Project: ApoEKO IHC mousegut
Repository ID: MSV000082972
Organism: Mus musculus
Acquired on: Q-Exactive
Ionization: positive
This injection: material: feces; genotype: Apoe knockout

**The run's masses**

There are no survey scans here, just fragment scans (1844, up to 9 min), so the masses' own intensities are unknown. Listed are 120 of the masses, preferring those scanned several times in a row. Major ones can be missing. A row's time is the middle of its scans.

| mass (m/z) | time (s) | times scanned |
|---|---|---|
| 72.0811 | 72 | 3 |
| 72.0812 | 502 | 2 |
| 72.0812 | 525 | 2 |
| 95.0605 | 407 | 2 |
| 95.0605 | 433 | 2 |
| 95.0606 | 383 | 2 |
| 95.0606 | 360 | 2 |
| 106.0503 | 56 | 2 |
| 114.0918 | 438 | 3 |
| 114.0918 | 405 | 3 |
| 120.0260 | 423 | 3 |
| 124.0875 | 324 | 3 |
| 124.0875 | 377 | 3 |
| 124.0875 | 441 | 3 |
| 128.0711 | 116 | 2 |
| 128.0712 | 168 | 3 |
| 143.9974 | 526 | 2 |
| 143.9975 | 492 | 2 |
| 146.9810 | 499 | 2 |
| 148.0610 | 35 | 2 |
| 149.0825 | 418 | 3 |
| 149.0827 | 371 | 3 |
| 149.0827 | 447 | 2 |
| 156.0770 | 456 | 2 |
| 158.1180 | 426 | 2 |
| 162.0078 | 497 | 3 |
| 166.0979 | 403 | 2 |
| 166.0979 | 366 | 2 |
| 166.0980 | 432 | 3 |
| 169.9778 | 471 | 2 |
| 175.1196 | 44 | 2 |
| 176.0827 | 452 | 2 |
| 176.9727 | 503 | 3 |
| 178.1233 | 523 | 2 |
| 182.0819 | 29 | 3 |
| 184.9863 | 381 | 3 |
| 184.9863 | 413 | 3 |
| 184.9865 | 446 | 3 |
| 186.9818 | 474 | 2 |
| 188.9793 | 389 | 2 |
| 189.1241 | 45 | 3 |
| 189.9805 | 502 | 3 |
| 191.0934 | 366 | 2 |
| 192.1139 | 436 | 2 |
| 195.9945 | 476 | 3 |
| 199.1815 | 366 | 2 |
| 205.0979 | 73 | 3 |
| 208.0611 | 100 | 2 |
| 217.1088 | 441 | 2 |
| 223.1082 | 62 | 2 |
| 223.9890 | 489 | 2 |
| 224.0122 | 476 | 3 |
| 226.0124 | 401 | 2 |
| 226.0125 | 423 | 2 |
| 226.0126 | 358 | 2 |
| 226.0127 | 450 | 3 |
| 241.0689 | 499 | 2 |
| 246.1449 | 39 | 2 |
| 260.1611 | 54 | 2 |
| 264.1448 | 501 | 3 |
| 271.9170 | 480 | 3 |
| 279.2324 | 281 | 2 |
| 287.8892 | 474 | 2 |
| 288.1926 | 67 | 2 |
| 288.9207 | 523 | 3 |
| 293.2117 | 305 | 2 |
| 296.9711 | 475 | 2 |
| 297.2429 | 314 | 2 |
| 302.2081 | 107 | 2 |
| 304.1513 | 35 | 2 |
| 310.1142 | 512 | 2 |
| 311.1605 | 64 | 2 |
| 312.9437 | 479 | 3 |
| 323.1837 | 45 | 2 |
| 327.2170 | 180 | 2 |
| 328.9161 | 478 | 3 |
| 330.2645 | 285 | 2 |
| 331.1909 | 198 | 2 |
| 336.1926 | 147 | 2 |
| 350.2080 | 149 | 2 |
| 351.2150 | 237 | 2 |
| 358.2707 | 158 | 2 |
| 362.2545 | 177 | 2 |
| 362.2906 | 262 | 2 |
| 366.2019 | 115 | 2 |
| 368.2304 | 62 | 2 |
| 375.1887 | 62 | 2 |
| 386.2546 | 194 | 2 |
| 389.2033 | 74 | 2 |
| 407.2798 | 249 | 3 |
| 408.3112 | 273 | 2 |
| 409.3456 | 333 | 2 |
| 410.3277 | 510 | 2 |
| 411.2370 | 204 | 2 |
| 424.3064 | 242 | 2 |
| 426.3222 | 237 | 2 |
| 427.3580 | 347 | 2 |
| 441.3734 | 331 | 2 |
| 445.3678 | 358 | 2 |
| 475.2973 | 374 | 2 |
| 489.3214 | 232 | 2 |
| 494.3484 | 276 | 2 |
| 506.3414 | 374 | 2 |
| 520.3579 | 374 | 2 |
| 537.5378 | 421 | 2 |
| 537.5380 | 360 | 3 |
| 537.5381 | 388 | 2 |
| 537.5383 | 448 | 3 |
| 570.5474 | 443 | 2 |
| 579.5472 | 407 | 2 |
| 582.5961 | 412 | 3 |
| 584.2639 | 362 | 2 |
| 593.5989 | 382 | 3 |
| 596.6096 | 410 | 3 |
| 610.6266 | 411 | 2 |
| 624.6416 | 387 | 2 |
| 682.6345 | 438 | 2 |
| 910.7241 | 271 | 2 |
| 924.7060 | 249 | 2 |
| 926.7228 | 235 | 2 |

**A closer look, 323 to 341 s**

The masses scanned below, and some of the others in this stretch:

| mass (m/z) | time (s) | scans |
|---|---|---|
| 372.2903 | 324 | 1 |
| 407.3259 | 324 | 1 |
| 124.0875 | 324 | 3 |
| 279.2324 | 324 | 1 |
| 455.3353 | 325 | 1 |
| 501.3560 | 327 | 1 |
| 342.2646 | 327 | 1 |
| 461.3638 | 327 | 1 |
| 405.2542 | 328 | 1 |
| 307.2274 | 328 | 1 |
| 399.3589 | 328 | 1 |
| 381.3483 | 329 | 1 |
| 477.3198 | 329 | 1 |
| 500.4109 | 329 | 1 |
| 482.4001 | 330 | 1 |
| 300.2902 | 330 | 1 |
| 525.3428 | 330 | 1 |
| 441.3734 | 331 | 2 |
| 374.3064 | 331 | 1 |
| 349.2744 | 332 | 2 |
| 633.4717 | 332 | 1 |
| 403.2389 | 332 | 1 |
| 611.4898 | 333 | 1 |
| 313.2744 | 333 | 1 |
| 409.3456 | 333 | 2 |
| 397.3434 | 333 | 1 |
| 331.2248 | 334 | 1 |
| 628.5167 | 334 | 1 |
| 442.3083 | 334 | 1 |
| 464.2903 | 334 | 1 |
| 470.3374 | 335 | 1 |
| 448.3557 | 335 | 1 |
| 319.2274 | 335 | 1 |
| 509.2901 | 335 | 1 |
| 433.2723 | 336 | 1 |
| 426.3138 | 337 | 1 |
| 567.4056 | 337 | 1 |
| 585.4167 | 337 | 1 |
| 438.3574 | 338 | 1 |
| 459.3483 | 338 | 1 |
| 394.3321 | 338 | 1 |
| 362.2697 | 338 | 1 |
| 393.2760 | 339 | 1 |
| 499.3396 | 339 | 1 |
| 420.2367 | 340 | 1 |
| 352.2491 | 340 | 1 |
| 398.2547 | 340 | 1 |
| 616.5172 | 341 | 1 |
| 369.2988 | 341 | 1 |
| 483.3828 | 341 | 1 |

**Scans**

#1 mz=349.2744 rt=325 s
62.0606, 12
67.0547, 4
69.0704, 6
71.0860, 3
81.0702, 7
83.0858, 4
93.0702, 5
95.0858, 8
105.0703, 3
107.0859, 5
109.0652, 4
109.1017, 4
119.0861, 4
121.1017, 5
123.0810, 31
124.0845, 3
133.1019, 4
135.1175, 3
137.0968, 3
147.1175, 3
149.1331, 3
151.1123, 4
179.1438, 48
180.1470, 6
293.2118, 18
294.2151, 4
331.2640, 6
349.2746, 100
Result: [M+H]+ of C22H36O3; a weak lead is 12,15-Epoxy-13,14-dimethyleicosa-10,12,14-trienoic acid, CCCCCc1oc(C=CCCCCCCCCC(=O)O)c(C)c1C or something close to it.
Peak formulas, by exact mass: 349.2746 C22H37O3+ precursor; 331.2640 C22H35O2+ (loss of H2O); 293.2118 C18H29O3+ (loss of C4H8); 179.1438 C12H19O+; 151.1123 C10H15O+; 149.1331 C11H17+; 147.1175 C11H15+; 137.0968 C9H13O+; 135.1175 C10H15+; 133.1019 C10H13+; 123.0810 C8H11O+; 121.1017 C9H13+; 119.0861 C9H11+; 109.1017 C8H13+; 109.0652 C7H9O+; 107.0859 C8H11+; 105.0703 C8H9+; 95.0858 C7H11+; 93.0702 C7H9+; 83.0858 C6H11+; 81.0702 C6H9+; 71.0860 C5H11+; 69.0704 C5H9+; 67.0547 C5H7+

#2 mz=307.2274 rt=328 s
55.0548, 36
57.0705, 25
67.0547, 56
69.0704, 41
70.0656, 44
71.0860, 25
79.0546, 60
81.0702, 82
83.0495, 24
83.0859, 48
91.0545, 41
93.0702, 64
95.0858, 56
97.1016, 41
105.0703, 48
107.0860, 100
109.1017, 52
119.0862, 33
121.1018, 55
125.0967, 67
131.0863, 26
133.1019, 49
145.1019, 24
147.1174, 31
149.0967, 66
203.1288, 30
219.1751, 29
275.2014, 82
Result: Precursor loses CH4O to 275.2014. By mass alone: 149.0967 C10H13O+, 147.1174 C11H15+, 145.1019 C11H13+, 133.1019 C10H13+, 131.0863 C10H11+, 125.0967 C8H13O+, 121.1018 C9H13+, 119.0862 C9H11+, 109.1017 C8H13+, 107.0860 C8H11+, 105.0703 C8H9+, 97.1016 C7H13+, 95.0858 C7H11+, 93.0702 C7H9+, 91.0545 C7H7+, 83.0859 C6H11+, 83.0495 C5H7O+, 81.0702 C6H9+, 79.0546 C6H7+, 71.0860 C5H11+, 70.0656 C4H8N+, 69.0704 C5H9+, 67.0547 C5H7+, 57.0705 C4H9+, 55.0548 C4H7+. No confident formula. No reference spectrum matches.

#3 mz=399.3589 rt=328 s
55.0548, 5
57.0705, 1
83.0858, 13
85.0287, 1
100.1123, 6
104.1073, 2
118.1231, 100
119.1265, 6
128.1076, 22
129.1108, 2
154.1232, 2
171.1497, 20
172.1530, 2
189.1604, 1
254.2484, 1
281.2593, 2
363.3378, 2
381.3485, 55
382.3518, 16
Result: Ion C23H47N2O3+, likely [M+H]+ of C23H46N2O3; structure open. Likely class: Carboxylic acids and derivatives.
Peak formulas, by exact mass: 381.3485 C23H45N2O2+ (loss of H2O); 171.1497 C9H19N2O+; 128.1076 C7H14NO+; 118.1231 C6H16NO+; 100.1123 C6H14N+; 83.0858 C6H11+; 55.0548 C4H7+

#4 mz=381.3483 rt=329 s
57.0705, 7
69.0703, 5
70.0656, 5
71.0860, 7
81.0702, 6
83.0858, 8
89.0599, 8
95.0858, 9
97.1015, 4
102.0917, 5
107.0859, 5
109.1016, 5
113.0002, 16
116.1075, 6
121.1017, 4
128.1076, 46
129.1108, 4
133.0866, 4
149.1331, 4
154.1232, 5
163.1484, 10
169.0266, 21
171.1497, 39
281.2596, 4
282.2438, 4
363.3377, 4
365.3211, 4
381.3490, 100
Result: Best ion formula, uncertain: C23H45N2O2+.
Peak formulas, by exact mass: 381.3490 C23H45N2O2+ precursor; 363.3377 C23H43N2O+ (loss of H2O); 282.2438 C17H32NO2+ (loss of C6H13N); 281.2596 C17H33N2O+; 171.1497 C9H19N2O+; 163.1484 C12H19+; 154.1232 C9H16NO+; 149.1331 C11H17+; 128.1076 C7H14NO+; 121.1017 C9H13+; 116.1075 C6H14NO+; 109.1016 C8H13+; 107.0859 C8H11+; 102.0917 C5H12NO+; 97.1015 C7H13+; 95.0858 C7H11+; 83.0858 C6H11+; 81.0702 C6H9+; 71.0860 C5H11+; 70.0656 C4H8N+; 69.0703 C5H9+; 57.0705 C4H9+

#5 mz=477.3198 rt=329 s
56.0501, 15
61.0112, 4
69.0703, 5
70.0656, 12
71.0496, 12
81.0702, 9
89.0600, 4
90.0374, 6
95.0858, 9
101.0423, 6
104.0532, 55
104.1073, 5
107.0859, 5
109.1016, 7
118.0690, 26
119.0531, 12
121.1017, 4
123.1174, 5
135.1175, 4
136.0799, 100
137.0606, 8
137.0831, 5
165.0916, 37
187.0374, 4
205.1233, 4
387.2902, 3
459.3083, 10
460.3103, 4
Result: By mass alone: 137.0606 C8H9O2+, 123.1174 C9H15+, 109.1016 C8H13+, 95.0858 C7H11+, 81.0702 C6H9+, 71.0496 C4H7O+, 70.0656 C4H8N+, 56.0501 C3H6N+. No confident formula. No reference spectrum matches.

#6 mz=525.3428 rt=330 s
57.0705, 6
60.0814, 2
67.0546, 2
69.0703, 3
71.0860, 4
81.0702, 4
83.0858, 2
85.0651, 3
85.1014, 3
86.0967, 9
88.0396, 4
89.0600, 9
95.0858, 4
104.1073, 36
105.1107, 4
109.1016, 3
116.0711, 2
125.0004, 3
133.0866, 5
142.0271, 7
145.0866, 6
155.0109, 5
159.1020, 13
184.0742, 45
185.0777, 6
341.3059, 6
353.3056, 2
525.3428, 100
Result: By mass alone: 159.1020 C8H15O3+, 145.0866 C7H13O3+, 133.0866 C6H13O3+, 116.0711 C5H10NO2+, 109.1016 C8H13+, 104.1073 C5H14NO+, 95.0858 C7H11+, 89.0600 C4H9O2+, 88.0396 C3H6NO2+, 86.0967 C5H12N+, 85.1014 C6H13+, 85.0651 C5H9O+, 81.0702 C6H9+, 71.0860 C5H11+, 69.0703 C5H9+, 57.0705 C4H9+. No confident formula. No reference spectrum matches.

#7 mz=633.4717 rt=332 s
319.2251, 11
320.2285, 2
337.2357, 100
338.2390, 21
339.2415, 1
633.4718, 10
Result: Ion C36H66NaO7+, likely [M+Na]+ of C36H66O7; structure open.
Peak formulas, by exact mass: 633.4718 C36H66NaO7+ precursor; 337.2357 C18H34NaO4+; 319.2251 C18H32NaO3+
Ranked candidates for C36H66O7 [M+Na]+: CCCCCC=CCC(O)C(O)CCCCCCCC(=O)OC(CCCCCCCC(=O)O)C(O)CC=CCCCCC (in silico) 6%; CCCCCC=CCC(O)C(O)CCCCCCCC(=O)OC(CC=CCCCCC)C(O)CCCCCCCC(=O)O (in silico) 3%; CCCCCCC(O)CC=CCCCCCCC(O)C(=O)OC(CCCCCCC=CCC(O)CCCCCC)C(=O)O (in silico) 3%; something else 88%

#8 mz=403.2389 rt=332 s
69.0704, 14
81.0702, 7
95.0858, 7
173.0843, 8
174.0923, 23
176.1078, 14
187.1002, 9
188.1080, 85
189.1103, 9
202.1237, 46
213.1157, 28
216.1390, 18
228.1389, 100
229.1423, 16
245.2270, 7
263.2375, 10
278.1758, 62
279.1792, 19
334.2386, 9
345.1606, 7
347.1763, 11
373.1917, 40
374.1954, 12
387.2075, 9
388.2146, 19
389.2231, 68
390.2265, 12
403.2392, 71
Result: Precursor loses C4H8 to 347.1763. Candidate ion formulas, none certain: C26H31N2O2+, score 0.77. Assuming C26H31N2O2+: fragment formulas: 389.2231 C25H29N2O2+, 387.2075 C25H27N2O2+, 373.1917 C24H25N2O2+, 347.1763 C22H23N2O2+, 345.1606 C22H21N2O2+, 228.1389 C15H18NO+, 216.1390 C14H18NO+, 202.1237 C13H16NO+, 188.1080 C12H14NO+, 176.1078 C11H14NO+, 174.0923 C11H12NO+, 95.0858 C7H11+, 81.0702 C6H9+, 69.0704 C5H9+. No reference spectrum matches.

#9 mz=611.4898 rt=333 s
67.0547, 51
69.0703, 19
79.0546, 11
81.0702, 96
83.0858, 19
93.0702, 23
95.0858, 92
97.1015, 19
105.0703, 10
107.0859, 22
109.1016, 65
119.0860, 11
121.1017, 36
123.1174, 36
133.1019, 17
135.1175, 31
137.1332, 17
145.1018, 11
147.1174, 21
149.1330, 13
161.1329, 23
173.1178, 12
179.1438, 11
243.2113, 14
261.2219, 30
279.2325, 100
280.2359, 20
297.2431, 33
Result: Elutes with scan 7, and together they fit one molecule, C36H66O7, as [M+Na]+ there and [M+H]+ here. The ion is then C36H67O7+.
Peak formulas, by exact mass: 297.2431 C18H33O3+; 279.2325 C18H31O2+; 261.2219 C18H29O+; 243.2113 C18H27+; 179.1438 C12H19O+; 173.1178 C9H17O3+; 161.1329 C12H17+; 149.1330 C11H17+; 147.1174 C11H15+; 145.1018 C11H13+; 137.1332 C10H17+; 135.1175 C10H15+; 133.1019 C10H13+; 123.1174 C9H15+; 121.1017 C9H13+; 119.0860 C9H11+; 109.1016 C8H13+; 107.0859 C8H11+; 105.0703 C8H9+; 97.1015 C7H13+; 95.0858 C7H11+; 93.0702 C7H9+; 83.0858 C6H11+; 81.0702 C6H9+; 79.0546 C6H7+; 69.0703 C5H9+; 67.0547 C5H7+
Ranked candidates for C36H68O8 [M+H-H2O]+: CCCCCC=CCC(O)C(O)CCCCCCCC(=O)OC(CCCCCCCC(=O)O)C(O)CCCCCCCCO (in silico) 7%; CCCCCC=CCC(O)C(O)CCCCCCCC(=O)OC(CCCCCCCC(=O)O)C(O)CC(O)CCCCCC (in silico) 6%; something else 87%

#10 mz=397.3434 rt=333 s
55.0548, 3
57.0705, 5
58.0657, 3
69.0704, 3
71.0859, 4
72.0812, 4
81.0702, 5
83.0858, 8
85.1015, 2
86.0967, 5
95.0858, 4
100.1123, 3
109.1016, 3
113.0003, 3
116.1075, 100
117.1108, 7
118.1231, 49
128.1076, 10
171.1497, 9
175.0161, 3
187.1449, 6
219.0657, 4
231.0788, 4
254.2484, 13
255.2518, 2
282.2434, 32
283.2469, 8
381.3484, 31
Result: Candidate ion formulas, none certain: C23H45N2O3+, score 0.79. The first would be C23H44N2O3 as [M+H]+. Assuming C23H45N2O3+: fragment formulas: 282.2434 C17H32NO2+, 254.2484 C16H32NO+, 187.1449 C9H19N2O2+, 171.1497 C9H19N2O+, 128.1076 C7H14NO+, 118.1231 C6H16NO+, 116.1075 C6H14NO+, 95.0858 C7H11+, 86.0967 C5H12N+, 83.0858 C6H11+, 81.0702 C6H9+, 72.0812 C4H10N+, 57.0705 C4H9+. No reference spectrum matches.

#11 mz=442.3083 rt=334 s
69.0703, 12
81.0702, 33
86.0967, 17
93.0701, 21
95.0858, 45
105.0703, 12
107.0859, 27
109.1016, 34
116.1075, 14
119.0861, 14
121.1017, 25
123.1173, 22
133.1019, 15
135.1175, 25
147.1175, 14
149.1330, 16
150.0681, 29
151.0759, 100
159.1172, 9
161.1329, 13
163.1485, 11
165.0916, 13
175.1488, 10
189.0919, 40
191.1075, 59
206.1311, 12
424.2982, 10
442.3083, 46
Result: Precursor loses H2O to 424.2982. Candidate ion formulas, none certain: C26H40N3O3+, score 0.57. The first would be C26H39N3O3 as [M+H]+. Assuming C26H40N3O3+: assigned ions: 424.2982 C26H38N3O2+, 191.1075 C12H15O2+, 189.0919 C12H13O2+, 175.1488 C13H19+, 165.0916 C10H13O2+, 163.1485 C12H19+, 161.1329 C12H17+, 159.1172 C12H15+, 151.0759 C9H11O2+, 149.1330 C11H17+, 147.1175 C11H15+, 135.1175 C10H15+, 133.1019 C10H13+, 123.1173 C9H15+, 121.1017 C9H13+, 119.0861 C9H11+, 116.1075 C6H14NO+, 109.1016 C8H13+, 107.0859 C8H11+, 105.0703 C8H9+, 95.0858 C7H11+, 93.0701 C7H9+, 86.0967 C5H12N+, 81.0702 C6H9+, 69.0703 C5H9+. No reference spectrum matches.

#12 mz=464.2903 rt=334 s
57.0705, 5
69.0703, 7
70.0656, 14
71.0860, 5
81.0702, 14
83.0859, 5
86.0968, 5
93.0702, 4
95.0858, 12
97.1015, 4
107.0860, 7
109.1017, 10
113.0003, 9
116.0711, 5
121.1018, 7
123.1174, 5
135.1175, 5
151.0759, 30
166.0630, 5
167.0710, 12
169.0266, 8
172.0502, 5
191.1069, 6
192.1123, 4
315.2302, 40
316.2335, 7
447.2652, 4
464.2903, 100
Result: Precursor loses NH3 to 447.2652. By mass alone: 167.0710 C9H11O3+, 151.0759 C9H11O2+, 135.1175 C10H15+, 123.1174 C9H15+, 121.1018 C9H13+, 116.0711 C5H10NO2+, 109.1017 C8H13+, 107.0860 C8H11+, 97.1015 C7H13+, 95.0858 C7H11+, 93.0702 C7H9+, 86.0968 C5H12N+, 83.0859 C6H11+, 81.0702 C6H9+, 71.0860 C5H11+, 70.0656 C4H8N+, 69.0703 C5H9+, 57.0705 C4H9+. No confident formula. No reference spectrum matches.

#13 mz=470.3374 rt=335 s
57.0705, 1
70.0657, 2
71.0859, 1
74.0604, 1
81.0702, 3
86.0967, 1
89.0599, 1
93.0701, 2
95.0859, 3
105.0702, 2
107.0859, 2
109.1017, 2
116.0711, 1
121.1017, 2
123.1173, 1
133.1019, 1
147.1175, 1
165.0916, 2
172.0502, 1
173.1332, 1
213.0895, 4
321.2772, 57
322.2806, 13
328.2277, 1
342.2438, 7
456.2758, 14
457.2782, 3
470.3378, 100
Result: By mass alone: 95.0859 C7H11+, 81.0702 C6H9+. No confident formula. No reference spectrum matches.

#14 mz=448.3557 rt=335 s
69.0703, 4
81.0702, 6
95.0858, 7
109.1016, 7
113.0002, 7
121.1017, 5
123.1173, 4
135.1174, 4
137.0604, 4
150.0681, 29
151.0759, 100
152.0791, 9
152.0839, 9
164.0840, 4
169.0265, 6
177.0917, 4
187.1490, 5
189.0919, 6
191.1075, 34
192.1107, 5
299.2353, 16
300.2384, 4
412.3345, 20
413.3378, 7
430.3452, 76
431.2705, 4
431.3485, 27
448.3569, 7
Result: Precursor loses H2O to 430.3452, 2 H2O to 412.3345. By mass alone: 151.0759 C9H11O2+, 109.1016 C8H13+, 95.0858 C7H11+, 81.0702 C6H9+. Candidate ion formulas, none certain: C24H51NO4P+, score 0.32; C26H46N3O3+, score 0.10. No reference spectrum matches.

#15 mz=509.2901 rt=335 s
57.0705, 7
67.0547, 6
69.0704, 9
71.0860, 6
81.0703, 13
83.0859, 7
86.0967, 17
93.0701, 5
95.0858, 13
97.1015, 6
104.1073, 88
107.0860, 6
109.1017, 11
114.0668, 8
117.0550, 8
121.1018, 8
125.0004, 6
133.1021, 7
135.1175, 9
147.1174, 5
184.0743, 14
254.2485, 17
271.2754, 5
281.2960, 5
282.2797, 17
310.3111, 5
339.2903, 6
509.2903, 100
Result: Best ion formula, uncertain: C23H45N2O8S+. This spectrum alone may not be enough to confirm it.
Peak formulas, by exact mass: 509.2903 C23H45N2O8S+ precursor; 339.2903 C21H39O3+; 310.3111 C20H40NO+; 282.2797 C18H36NO+; 281.2960 C18H37N2+; 271.2754 C16H35N2O+; 254.2485 C16H32NO+; 147.1174 C11H15+; 135.1175 C10H15+; 133.1021 C10H13+; 121.1018 C9H13+; 117.0550 C5H9O3+; 109.1017 C8H13+; 107.0860 C8H11+; 104.1073 C5H14NO+; 97.1015 C7H13+; 95.0858 C7H11+; 93.0701 C7H9+; 86.0967 C5H12N+; 83.0859 C6H11+; 81.0703 C6H9+; 71.0860 C5H11+; 69.0704 C5H9+; 67.0547 C5H7+; 57.0705 C4H9+

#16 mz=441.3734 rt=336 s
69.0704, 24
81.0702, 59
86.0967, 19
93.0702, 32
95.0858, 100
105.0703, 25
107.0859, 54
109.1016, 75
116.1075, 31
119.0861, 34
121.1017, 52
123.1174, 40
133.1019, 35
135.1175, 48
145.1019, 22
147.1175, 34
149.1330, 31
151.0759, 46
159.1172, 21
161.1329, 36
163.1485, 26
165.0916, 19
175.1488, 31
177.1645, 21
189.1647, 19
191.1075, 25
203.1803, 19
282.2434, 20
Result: By mass alone: 163.1485 C12H19+, 161.1329 C12H17+, 159.1172 C12H15+, 151.0759 C9H11O2+, 149.1330 C11H17+, 147.1175 C11H15+, 145.1019 C11H13+, 135.1175 C10H15+, 133.1019 C10H13+, 123.1174 C9H15+, 121.1017 C9H13+, 119.0861 C9H11+, 116.1075 C6H14NO+, 109.1016 C8H13+, 107.0859 C8H11+, 105.0703 C8H9+, 95.0858 C7H11+, 93.0702 C7H9+, 86.0967 C5H12N+, 81.0702 C6H9+, 69.0704 C5H9+. No confident formula. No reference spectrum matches.

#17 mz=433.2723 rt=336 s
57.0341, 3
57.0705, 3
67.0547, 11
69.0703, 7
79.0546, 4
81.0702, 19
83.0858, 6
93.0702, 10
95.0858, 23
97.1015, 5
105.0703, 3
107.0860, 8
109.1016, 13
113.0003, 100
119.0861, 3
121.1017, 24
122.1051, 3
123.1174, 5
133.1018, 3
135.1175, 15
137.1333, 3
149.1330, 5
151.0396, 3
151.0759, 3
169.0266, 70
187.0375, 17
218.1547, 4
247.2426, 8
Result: Ion C22H42O6P+, likely [M+H]+ of C22H41O6P; structure open.
Peak formulas, by exact mass: 247.2426 C18H31+; 187.0375 C4H12O6P+; 169.0266 C4H10O5P+; 149.1330 C11H17+; 135.1175 C10H15+; 123.1174 C9H15+; 121.1017 C9H13+; 113.0003 CH6O4P+; 109.1016 C8H13+; 107.0860 C8H11+; 97.1015 C7H13+; 95.0858 C7H11+; 93.0702 C7H9+; 83.0858 C6H11+; 81.0702 C6H9+; 79.0546 C6H7+; 69.0703 C5H9+; 67.0547 C5H7+
Ranked candidates: CCCCCCCCC=CCCCCCCCC(=O)OCC1COP(=O)(OC)O1 as [M+H]+ 26%; CCCCCC=CCC=CCCCCCCC=COCC(O)COP(=O)(O)OC as [M+H]+ (in silico) 9%; CCCCCCCCC=CCCCCCCCC(=O)OCC(O)COP(=O)(O)OC as [M+H-H2O]+ 3%; something else 62%

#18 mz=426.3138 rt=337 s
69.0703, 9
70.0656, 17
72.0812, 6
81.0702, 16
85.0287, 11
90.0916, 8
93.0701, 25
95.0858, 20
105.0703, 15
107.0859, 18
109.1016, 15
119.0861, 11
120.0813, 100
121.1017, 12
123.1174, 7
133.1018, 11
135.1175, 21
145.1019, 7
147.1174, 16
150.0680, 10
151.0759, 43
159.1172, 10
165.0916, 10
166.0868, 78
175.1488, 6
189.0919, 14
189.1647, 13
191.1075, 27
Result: By mass alone: 159.1172 C12H15+, 151.0759 C9H11O2+, 147.1174 C11H15+, 145.1019 C11H13+, 135.1175 C10H15+, 133.1018 C10H13+, 123.1174 C9H15+, 121.1017 C9H13+, 120.0813 C8H10N+, 119.0861 C9H11+, 109.1016 C8H13+, 107.0859 C8H11+, 105.0703 C8H9+, 95.0858 C7H11+, 93.0701 C7H9+, 90.0916 C4H12NO+, 85.0287 C4H5O2+, 81.0702 C6H9+, 72.0812 C4H10N+, 70.0656 C4H8N+, 69.0703 C5H9+. Candidate ion formulas, none certain: C24H45NO3P+, score 0.45. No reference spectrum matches.

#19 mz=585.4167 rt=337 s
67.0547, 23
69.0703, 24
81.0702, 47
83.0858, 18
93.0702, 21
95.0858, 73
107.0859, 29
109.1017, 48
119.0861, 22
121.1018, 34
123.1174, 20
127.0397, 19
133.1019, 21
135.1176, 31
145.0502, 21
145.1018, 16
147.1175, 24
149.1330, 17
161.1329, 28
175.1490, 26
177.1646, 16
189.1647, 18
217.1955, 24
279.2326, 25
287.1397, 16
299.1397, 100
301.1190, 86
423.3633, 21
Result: Precursor loses C6H10O5 to 423.3633. By mass alone: 161.1329 C12H17+, 149.1330 C11H17+, 147.1175 C11H15+, 145.1018 C11H13+, 145.0502 C6H9O4+, 135.1176 C10H15+, 133.1019 C10H13+, 127.0397 C6H7O3+, 123.1174 C9H15+, 121.1018 C9H13+, 119.0861 C9H11+, 109.1017 C8H13+, 107.0859 C8H11+, 95.0858 C7H11+, 93.0702 C7H9+, 83.0858 C6H11+, 81.0702 C6H9+, 69.0703 C5H9+, 67.0547 C5H7+. No confident formula. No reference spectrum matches.

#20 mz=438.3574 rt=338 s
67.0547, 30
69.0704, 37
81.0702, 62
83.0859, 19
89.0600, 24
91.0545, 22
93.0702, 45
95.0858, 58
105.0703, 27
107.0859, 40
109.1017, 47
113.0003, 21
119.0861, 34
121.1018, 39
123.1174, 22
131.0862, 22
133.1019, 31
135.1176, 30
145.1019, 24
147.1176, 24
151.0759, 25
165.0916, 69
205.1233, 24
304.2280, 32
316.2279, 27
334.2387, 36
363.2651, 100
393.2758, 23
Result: By mass alone: 147.1176 C11H15+, 145.1019 C11H13+, 135.1176 C10H15+, 133.1019 C10H13+, 131.0862 C10H11+, 123.1174 C9H15+, 121.1018 C9H13+, 119.0861 C9H11+, 109.1017 C8H13+, 107.0859 C8H11+, 105.0703 C8H9+, 95.0858 C7H11+, 93.0702 C7H9+, 91.0545 C7H7+, 89.0600 C4H9O2+, 83.0859 C6H11+, 81.0702 C6H9+, 69.0704 C5H9+, 67.0547 C5H7+. No confident formula. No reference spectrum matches.

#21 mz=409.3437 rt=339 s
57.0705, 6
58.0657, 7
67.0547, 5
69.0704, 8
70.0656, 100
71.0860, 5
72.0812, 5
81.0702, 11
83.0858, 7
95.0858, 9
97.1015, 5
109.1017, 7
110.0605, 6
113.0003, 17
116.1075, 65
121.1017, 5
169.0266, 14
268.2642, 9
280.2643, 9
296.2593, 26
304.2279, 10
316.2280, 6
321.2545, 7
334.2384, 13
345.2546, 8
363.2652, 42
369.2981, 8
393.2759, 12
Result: Best ion formula, uncertain: C24H45N2O3+.
Peak formulas, by exact mass: 321.2545 C19H33N2O2+ (loss of C5H12O); 296.2593 C18H34NO2+; 280.2643 C18H34NO+; 268.2642 C17H34NO+; 121.1017 C9H13+; 116.1075 C6H14NO+; 110.0605 C6H8NO+; 109.1017 C8H13+; 97.1015 C7H13+; 95.0858 C7H11+; 83.0858 C6H11+; 81.0702 C6H9+; 72.0812 C4H10N+; 71.0860 C5H11+; 70.0656 C4H8N+; 69.0704 C5H9+; 67.0547 C5H7+; 58.0657 C3H8N+; 57.0705 C4H9+

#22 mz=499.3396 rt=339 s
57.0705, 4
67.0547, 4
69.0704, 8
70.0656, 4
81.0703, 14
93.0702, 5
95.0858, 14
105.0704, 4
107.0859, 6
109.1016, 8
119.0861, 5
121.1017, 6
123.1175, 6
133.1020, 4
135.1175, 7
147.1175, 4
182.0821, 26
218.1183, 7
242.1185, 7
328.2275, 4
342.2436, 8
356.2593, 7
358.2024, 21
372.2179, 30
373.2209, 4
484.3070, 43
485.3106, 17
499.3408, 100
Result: Composition C29H48NaO5+; not identified further. This ion alone may not settle the call.

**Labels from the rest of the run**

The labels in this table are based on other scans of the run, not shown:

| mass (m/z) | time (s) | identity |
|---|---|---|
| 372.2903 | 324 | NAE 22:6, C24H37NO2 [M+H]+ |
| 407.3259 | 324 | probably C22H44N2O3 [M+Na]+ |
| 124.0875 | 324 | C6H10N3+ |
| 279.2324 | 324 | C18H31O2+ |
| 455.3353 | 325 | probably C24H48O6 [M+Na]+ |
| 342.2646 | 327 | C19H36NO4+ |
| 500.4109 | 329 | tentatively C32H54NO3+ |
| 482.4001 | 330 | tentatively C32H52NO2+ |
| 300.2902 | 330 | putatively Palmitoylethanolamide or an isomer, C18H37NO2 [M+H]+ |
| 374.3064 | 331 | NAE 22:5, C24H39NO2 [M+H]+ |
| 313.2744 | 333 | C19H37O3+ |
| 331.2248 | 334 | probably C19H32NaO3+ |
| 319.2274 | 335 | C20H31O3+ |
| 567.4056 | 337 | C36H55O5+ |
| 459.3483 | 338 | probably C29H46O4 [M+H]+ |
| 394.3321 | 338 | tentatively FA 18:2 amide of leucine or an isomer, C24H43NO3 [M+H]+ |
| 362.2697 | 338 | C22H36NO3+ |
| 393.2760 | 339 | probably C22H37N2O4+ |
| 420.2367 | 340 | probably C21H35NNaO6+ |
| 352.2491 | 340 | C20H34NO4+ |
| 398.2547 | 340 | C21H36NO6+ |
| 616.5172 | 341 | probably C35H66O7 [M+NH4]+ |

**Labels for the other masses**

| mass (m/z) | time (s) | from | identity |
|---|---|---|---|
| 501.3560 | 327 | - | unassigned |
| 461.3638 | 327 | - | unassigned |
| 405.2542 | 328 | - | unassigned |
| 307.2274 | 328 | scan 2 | unassigned |
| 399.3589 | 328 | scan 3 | probably C23H46N2O3 [M+H]+ |
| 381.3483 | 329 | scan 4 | tentatively C23H45N2O2+ |
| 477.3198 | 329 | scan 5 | unassigned |
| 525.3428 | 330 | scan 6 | unassigned |
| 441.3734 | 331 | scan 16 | unassigned |
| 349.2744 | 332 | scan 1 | tentatively 12,15-Epoxy-13,14-dimethyleicosa-10,12,14-trienoic acid or an isomer, C22H36O3 [M+H]+ |
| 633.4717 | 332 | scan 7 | probably C36H66O7 [M+Na]+ |
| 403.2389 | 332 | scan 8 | unassigned |
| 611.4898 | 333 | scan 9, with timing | probably [M+H]+ of the molecule that gives 633.4717 (C36H66O7) |
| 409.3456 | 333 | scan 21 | tentatively C24H45N2O3+ |
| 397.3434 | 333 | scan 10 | unassigned |
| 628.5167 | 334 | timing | probably [M+NH4]+ of the molecule that gives 633.4717 (C36H66O7) |
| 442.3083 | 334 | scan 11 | unassigned |
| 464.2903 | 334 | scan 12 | unassigned |
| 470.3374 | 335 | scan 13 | unassigned |
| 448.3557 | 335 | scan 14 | unassigned |
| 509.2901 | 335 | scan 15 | tentatively C23H45N2O8S+ |
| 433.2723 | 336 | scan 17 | probably C22H41O6P [M+H]+ |
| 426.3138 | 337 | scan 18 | unassigned |
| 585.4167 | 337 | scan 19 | unassigned |
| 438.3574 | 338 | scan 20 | unassigned |
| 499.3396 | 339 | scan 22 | probably C29H48NaO5+ |
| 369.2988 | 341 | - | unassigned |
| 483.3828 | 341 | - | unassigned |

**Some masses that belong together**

- At 332 s, 3 masses probably come from one molecule, C36H66O7: 633.4717 [M+Na]+, 611.4898 [M+H]+ and 628.5167 [M+NH4]+.